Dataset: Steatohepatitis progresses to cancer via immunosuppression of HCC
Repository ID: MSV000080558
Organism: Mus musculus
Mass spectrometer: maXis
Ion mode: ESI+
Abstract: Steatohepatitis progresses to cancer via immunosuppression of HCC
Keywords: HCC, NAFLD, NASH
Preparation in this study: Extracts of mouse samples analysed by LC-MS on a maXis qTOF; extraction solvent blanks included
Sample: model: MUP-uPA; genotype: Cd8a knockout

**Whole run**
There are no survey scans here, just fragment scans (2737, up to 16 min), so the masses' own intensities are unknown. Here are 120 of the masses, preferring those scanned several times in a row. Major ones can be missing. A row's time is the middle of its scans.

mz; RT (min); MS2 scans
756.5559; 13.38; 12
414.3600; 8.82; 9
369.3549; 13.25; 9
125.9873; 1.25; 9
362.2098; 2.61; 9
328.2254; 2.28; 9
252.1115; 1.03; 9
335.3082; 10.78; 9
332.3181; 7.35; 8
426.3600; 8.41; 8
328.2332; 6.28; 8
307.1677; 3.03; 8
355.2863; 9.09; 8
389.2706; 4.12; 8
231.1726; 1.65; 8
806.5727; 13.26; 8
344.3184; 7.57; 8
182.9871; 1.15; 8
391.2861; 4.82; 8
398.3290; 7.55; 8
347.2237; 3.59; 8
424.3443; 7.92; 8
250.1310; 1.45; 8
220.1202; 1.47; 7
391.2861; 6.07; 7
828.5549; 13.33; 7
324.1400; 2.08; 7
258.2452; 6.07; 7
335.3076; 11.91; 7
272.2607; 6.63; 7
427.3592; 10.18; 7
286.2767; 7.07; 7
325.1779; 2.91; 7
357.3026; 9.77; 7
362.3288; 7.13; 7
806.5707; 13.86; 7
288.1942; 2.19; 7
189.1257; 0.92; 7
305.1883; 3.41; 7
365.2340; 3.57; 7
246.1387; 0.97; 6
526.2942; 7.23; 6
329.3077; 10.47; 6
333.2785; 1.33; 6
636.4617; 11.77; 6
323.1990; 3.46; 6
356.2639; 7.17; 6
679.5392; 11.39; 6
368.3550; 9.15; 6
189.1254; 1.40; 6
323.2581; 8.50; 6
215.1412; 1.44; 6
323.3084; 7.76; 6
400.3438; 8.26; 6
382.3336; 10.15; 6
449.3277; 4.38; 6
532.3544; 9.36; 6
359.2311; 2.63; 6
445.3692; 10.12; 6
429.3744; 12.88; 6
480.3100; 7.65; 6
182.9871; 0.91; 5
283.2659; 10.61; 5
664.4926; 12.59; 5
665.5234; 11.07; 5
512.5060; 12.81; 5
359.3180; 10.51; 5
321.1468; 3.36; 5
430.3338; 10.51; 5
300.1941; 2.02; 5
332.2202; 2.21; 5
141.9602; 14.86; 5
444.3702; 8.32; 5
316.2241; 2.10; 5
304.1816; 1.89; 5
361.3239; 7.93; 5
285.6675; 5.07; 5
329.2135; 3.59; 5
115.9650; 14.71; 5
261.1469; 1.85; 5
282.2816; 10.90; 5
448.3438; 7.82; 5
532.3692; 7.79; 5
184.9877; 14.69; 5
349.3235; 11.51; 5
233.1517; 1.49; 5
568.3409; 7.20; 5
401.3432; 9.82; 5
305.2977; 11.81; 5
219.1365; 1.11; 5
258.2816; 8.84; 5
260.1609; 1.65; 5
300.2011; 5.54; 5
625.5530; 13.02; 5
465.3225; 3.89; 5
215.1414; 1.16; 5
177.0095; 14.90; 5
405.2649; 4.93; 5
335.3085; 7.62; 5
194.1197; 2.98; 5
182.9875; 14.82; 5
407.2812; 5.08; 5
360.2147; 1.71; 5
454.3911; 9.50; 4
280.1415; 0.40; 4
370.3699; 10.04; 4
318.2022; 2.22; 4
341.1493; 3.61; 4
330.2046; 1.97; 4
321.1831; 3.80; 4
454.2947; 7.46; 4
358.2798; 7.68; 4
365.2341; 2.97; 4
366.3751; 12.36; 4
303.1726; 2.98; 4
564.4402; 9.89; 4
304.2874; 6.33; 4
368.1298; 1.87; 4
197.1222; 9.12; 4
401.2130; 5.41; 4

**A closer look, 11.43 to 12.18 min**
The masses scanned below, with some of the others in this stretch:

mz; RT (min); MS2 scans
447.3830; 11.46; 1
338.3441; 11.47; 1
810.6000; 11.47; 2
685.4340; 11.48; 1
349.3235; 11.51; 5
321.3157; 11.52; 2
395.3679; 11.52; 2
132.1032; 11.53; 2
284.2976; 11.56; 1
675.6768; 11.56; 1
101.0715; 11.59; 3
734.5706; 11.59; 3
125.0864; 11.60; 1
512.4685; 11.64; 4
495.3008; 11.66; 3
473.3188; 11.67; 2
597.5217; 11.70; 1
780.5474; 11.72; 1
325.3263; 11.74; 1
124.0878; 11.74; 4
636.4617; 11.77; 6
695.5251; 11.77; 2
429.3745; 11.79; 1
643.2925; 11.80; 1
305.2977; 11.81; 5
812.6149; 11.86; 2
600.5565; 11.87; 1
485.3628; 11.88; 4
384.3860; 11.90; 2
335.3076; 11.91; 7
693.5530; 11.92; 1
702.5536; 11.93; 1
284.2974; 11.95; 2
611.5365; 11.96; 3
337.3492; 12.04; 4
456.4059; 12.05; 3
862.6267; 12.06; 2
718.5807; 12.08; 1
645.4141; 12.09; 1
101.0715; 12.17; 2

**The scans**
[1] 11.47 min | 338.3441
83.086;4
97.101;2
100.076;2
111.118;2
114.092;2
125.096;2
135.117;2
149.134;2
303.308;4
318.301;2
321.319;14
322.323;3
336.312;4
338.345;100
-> Fragments: 321.319 C22H41O+, 303.308 C22H39+, 114.092 C6H12NO+, 100.076 C5H10NO+, 97.101 C7H13+, 83.086 C6H11+. Composition C22H44NO+; not identified further. Likely class: Fatty Acyls.

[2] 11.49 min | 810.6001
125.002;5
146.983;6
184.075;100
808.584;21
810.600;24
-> C46H85NO8P+; most likely C46H84NO8P as [M+H]+. No structure assigned. Likely class: Glycerophospholipids.

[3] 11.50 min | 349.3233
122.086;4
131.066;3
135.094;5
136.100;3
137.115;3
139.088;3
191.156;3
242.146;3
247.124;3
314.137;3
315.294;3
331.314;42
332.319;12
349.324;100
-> Peaks explained: 331.314 C22H39N2+, 191.156 C12H19N2+, 139.088 C7H11N2O+, 135.094 C8H11N2+. Best ion formula, uncertain: C22H41N2O+.

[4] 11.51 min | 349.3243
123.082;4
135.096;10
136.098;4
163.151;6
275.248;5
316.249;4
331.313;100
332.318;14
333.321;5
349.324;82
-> Fragments: 331.313 C22H39N2+, 275.248 C18H31N2+, 163.151 C12H19+, 123.082 C8H11O+. Best ion formula, uncertain: C22H41N2O+.

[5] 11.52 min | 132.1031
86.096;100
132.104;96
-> [M+H]+ of C6H13NO2; a weak lead is Leucine, CC(C)CC(N)C(=O)O or something close to it. Likely class: Carboxylic acids and derivatives.

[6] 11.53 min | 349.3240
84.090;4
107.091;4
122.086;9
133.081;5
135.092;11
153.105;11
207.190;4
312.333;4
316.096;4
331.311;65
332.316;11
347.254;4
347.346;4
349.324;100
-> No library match. Formula candidates: C22H41N2O+ 0.88. The first would be C22H40N2O as [M+H]+. Under C22H41N2O+: assigned ions: 331.311 C22H39N2+, 153.105 C8H13N2O+, 135.092 C8H11N2+.

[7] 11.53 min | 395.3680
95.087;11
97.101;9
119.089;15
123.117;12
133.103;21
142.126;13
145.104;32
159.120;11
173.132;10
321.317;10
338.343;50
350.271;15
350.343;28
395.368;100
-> Best ion formula, uncertain: C29H47+. A better scan would help confirm this.

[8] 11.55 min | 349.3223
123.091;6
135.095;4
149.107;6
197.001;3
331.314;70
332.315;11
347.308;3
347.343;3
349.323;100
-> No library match. Formula candidates: C22H41N2O+ 0.81. The first would be C22H40N2O as [M+H]+. Mass differences fit H2O to 331.314.

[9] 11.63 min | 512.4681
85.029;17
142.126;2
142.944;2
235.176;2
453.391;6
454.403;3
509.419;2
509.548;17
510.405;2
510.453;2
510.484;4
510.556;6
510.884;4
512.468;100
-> acylcarnitine; CAR 24:0; C31H61NO4; [M+H]+. Branching and the place of the chain on the backbone are not determined.

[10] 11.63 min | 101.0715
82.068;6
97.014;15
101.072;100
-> Best ion formula, uncertain: C4H9N2O+.

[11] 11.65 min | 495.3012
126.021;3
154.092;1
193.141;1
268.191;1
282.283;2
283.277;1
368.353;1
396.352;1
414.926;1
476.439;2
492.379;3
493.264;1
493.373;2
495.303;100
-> Composition C29H45NaO3P+; not identified further. Another ion of the same compound would help confirm this.

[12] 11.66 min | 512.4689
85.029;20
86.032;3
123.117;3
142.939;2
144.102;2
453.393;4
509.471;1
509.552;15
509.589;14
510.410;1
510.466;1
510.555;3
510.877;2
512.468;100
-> Assigned product ions: 453.393 C28H53O4+, 144.102 C7H14NO2+, 123.117 C9H15+, 85.029 C4H5O2+. Fragments are those of a acylcarnitine. Mass fits CAR 24:0, C31H61NO4, as [M+H]+.

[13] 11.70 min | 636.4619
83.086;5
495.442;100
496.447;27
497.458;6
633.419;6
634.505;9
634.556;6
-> Fragment formulas: 497.458 C31H61O4+, 83.086 C6H11+. Fragments are those of a phosphatidylethanolamine. Mass fits PE 28:0, C33H66NO8P, as [M+H]+.

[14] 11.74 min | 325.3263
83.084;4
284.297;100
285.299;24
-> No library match. Formula candidates: C20H41N2O+ 0.17.

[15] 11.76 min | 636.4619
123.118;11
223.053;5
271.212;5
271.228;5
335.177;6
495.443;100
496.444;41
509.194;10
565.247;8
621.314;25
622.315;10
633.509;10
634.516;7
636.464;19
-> Fragments: 495.443 C31H59O4+, 123.118 C9H15+. phosphatidylethanolamine; PE 28:0; C33H66NO8P; [M+H]+.

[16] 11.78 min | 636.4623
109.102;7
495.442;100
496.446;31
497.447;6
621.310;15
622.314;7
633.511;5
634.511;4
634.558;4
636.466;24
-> phosphatidylethanolamine; PE 28:0; C33H66NO8P; [M+H]+. Only the total of carbons and double bonds is known.

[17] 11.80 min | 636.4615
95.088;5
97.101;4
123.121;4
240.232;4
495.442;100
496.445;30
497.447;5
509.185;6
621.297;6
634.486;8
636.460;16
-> Assigned product ions: 240.232 C15H30NO+, 97.101 C7H13+, 95.088 C7H11+. Lipid: PE 28:0 (C33H66NO8P, [M+H]+).

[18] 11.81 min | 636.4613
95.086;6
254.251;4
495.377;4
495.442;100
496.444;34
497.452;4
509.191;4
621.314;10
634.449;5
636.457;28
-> Peaks explained: 254.251 C16H32NO+, 95.086 C7H11+. PE 28:0, C33H66NO8P, [M+H]+; phosphatidylethanolamine by its class-specific fragments.

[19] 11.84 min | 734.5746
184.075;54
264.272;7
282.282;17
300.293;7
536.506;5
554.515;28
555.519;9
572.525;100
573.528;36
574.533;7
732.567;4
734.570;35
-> Assigned ions: 572.525 C34H70NO5+, 184.075 C12H10NO+. Ion C40H80NO10+; neutral C40H79NO10, RDBE 2; structure open.

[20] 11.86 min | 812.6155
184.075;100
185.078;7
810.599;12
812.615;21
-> phosphatidylcholine; PC 38:3; C46H86NO8P; [M+H]+. Only the total of carbons and double bonds is known.

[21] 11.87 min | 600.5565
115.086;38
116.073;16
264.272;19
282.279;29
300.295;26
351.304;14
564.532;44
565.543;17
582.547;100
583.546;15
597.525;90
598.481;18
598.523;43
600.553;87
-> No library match. Formula: undetermined. Mass differences fit H2O to 582.547. Small ions: 116.073 C5H10NO2+, 115.086 C5H11N2O+.

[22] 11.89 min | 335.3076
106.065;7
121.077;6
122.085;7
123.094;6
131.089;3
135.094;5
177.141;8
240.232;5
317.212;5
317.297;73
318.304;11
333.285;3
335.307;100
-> Assigned product ions: 317.297 C21H37N2+, 177.141 C11H17N2+, 135.094 C8H11N2+, 123.094 C7H11N2+, 121.077 C7H9N2+, 106.065 C7H8N+. C21H39N2O+; most likely C21H38N2O as [M+H]+. No structure assigned.

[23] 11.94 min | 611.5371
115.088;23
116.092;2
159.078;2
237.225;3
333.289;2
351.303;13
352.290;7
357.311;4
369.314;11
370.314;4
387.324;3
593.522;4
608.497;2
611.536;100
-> Fragments: 369.314 C21H41N2O3+, 357.311 C20H41N2O3+, 352.290 C21H38NO3+, 351.303 C21H39N2O2+, 237.225 C16H29O+, 115.088 C5H11N2O+. C36H71N2O5+; most likely C36H70N2O5 as [M+H]+. No structure assigned. Likely class: Carboxylic acids and derivatives.
Candidates for C36H70N2O5 [M+H]+, with the chance of each:
- CCCCCCCCCCCCCC(CC(=O)NC(CCCN)C(=O)O)OC(=O)CCCCCCCCCCCC(C)C (in silico) (0.08)
- CCCCCCCCCCCCCCC(=O)OC(CCCCCCCCCCCCC)CC(=O)NC(CCCN)C(=O)O (in silico) (0.03)
- CC(C)CCCCCCCCCCCC(=O)OC(CCCCCCCCCCC(C)C)CC(=O)NC(CCCN)C(=O)O (in silico) (0.03)
- something else (0.86)

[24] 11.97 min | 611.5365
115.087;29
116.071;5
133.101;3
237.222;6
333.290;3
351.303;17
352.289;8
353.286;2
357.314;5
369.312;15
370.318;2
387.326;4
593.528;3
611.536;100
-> Peaks explained: 351.303 C21H39N2O2+, 115.087 C5H11N2O+. C36H71N2O5+; most likely C36H70N2O5 as [M+H]+. No structure assigned. Likely class: Carboxylic acids and derivatives.
Candidates for C36H70N2O5 [M+H]+, with the chance of each:
- CCCCCCCCCCCCCC(CC(=O)NC(CCCN)C(=O)O)OC(=O)CCCCCCCCCCCC(C)C (in silico) (0.08)
- CCCCCCCCCCCCCCC(=O)OC(CCCCCCCCCCCCC)CC(=O)NC(CCCN)C(=O)O (in silico) (0.03)
- CC(C)CCCCCCCCCCCC(=O)OC(CCCCCCCCCCC(C)C)CC(=O)NC(CCCN)C(=O)O (in silico) (0.03)
- something else (0.86)

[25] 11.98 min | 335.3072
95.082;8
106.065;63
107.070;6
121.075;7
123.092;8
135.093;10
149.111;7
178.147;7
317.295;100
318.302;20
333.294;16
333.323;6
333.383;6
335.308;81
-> Fragments: 317.295 C21H37N2+, 106.065 C7H8N+. Best ion formula, uncertain: C21H39N2O+.

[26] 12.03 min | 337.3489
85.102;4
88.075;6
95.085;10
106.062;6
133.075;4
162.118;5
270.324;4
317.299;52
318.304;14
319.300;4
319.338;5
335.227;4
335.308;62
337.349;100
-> Best ion formula, uncertain: C23H45O+. Another ion of the same compound would help confirm this. Much of the strong signal is not assigned to this ion.

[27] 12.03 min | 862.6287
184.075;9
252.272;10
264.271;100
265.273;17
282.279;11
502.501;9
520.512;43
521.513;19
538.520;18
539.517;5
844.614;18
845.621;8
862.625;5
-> Marker ions: 264.271 d18:1 sphingoid base. C46H87NO13, seen as [M+H]+: Hex2Cer 18:1;O2/16:0. Compound class: dihexosylceramide.

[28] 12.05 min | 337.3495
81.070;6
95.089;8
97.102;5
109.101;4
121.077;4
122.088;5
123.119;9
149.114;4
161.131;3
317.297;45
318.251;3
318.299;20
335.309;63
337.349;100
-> Best ion formula, uncertain: C23H45O+. Another ion of the same compound would help confirm this. Much of the strong signal is not assigned to this ion.

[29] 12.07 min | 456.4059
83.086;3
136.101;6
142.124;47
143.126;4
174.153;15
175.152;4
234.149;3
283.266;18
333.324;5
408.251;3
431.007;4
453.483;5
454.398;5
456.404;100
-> Fragments: 283.266 C18H35O2+, 142.124 C8H16NO+, 83.086 C6H11+. Best ion formula, uncertain: C27H54NO4+.

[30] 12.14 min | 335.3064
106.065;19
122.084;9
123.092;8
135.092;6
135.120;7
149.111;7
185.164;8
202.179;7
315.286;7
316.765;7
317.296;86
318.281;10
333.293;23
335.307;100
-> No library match. Formula candidates: C21H39N2O+ 0.92. The first would be C21H38N2O as [M+H]+. Under C21H39N2O+: assigned product ions: 318.281 C21H36NO+, 317.296 C21H37N2+, 135.092 C8H11N2+, 123.092 C7H11N2+, 106.065 C7H8N+. Mass differences fit NH3 to 318.281, H2O to 317.296.

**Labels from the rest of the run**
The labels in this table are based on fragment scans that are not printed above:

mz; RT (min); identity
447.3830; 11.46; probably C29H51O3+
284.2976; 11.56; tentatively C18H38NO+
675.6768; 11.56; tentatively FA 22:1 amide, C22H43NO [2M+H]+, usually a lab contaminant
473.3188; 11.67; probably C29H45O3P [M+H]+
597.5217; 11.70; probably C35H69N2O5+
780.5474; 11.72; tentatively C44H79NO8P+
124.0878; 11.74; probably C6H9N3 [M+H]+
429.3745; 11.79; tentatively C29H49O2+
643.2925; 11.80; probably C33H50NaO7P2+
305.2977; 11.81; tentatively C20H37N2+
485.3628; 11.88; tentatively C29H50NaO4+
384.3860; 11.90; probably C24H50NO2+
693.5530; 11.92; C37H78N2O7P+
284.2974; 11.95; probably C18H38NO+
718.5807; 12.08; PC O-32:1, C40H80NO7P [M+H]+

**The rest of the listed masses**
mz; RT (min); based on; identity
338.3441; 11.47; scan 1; C22H44NO+
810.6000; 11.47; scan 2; probably C46H84NO8P [M+H]+
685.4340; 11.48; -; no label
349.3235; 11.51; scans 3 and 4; tentatively C22H41N2O+
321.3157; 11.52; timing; probably [M+H-NH3]+ of the molecule that gives 675.6768 (tentatively FA 22:1 amide), usually a lab contaminant
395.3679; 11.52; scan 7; tentatively C29H47+
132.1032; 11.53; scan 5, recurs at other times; tentatively Leucine or an isomer, C6H13NO2 [M+H]+ (perhaps background, or a peak's tail)
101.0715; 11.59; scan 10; tentatively C4H9N2O+
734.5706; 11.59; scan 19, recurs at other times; C40H80NO10+ (perhaps background, or a peak's tail)
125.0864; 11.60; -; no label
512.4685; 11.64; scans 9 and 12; CAR 24:0, C31H61NO4 [M+H]+
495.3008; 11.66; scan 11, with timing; probably [M+Na]+ of the molecule that gives 473.3188 (C29H45O3P)
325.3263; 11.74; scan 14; no label
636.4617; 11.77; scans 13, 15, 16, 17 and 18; PE 28:0, C33H66NO8P [M+H]+
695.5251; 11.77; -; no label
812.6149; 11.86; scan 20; PC 38:3, C46H86NO8P [M+H]+
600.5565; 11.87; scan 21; no label
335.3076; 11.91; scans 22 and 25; probably C21H38N2O [M+H]+
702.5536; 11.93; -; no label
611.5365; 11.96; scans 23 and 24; probably C36H70N2O5 [M+H]+
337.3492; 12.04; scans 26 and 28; tentatively C23H45O+ (the spectrum may be mixed)
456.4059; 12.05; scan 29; tentatively C27H54NO4+
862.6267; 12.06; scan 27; putatively Hex2Cer 18:1;O2/16:0, C46H87NO13 [M+H]+
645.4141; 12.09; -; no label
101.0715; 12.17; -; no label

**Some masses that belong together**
- At 11.56 min, 2 masses probably come from one molecule, tentatively FA 22:1 amide (C22H43NO), usually a lab contaminant: 675.6768 [2M+H]+ and 321.3157 [M+H-NH3]+.
- At 11.67 min, 2 masses probably come from one molecule, C29H45O3P: 473.3188 [M+H]+ and 495.3008 [M+Na]+.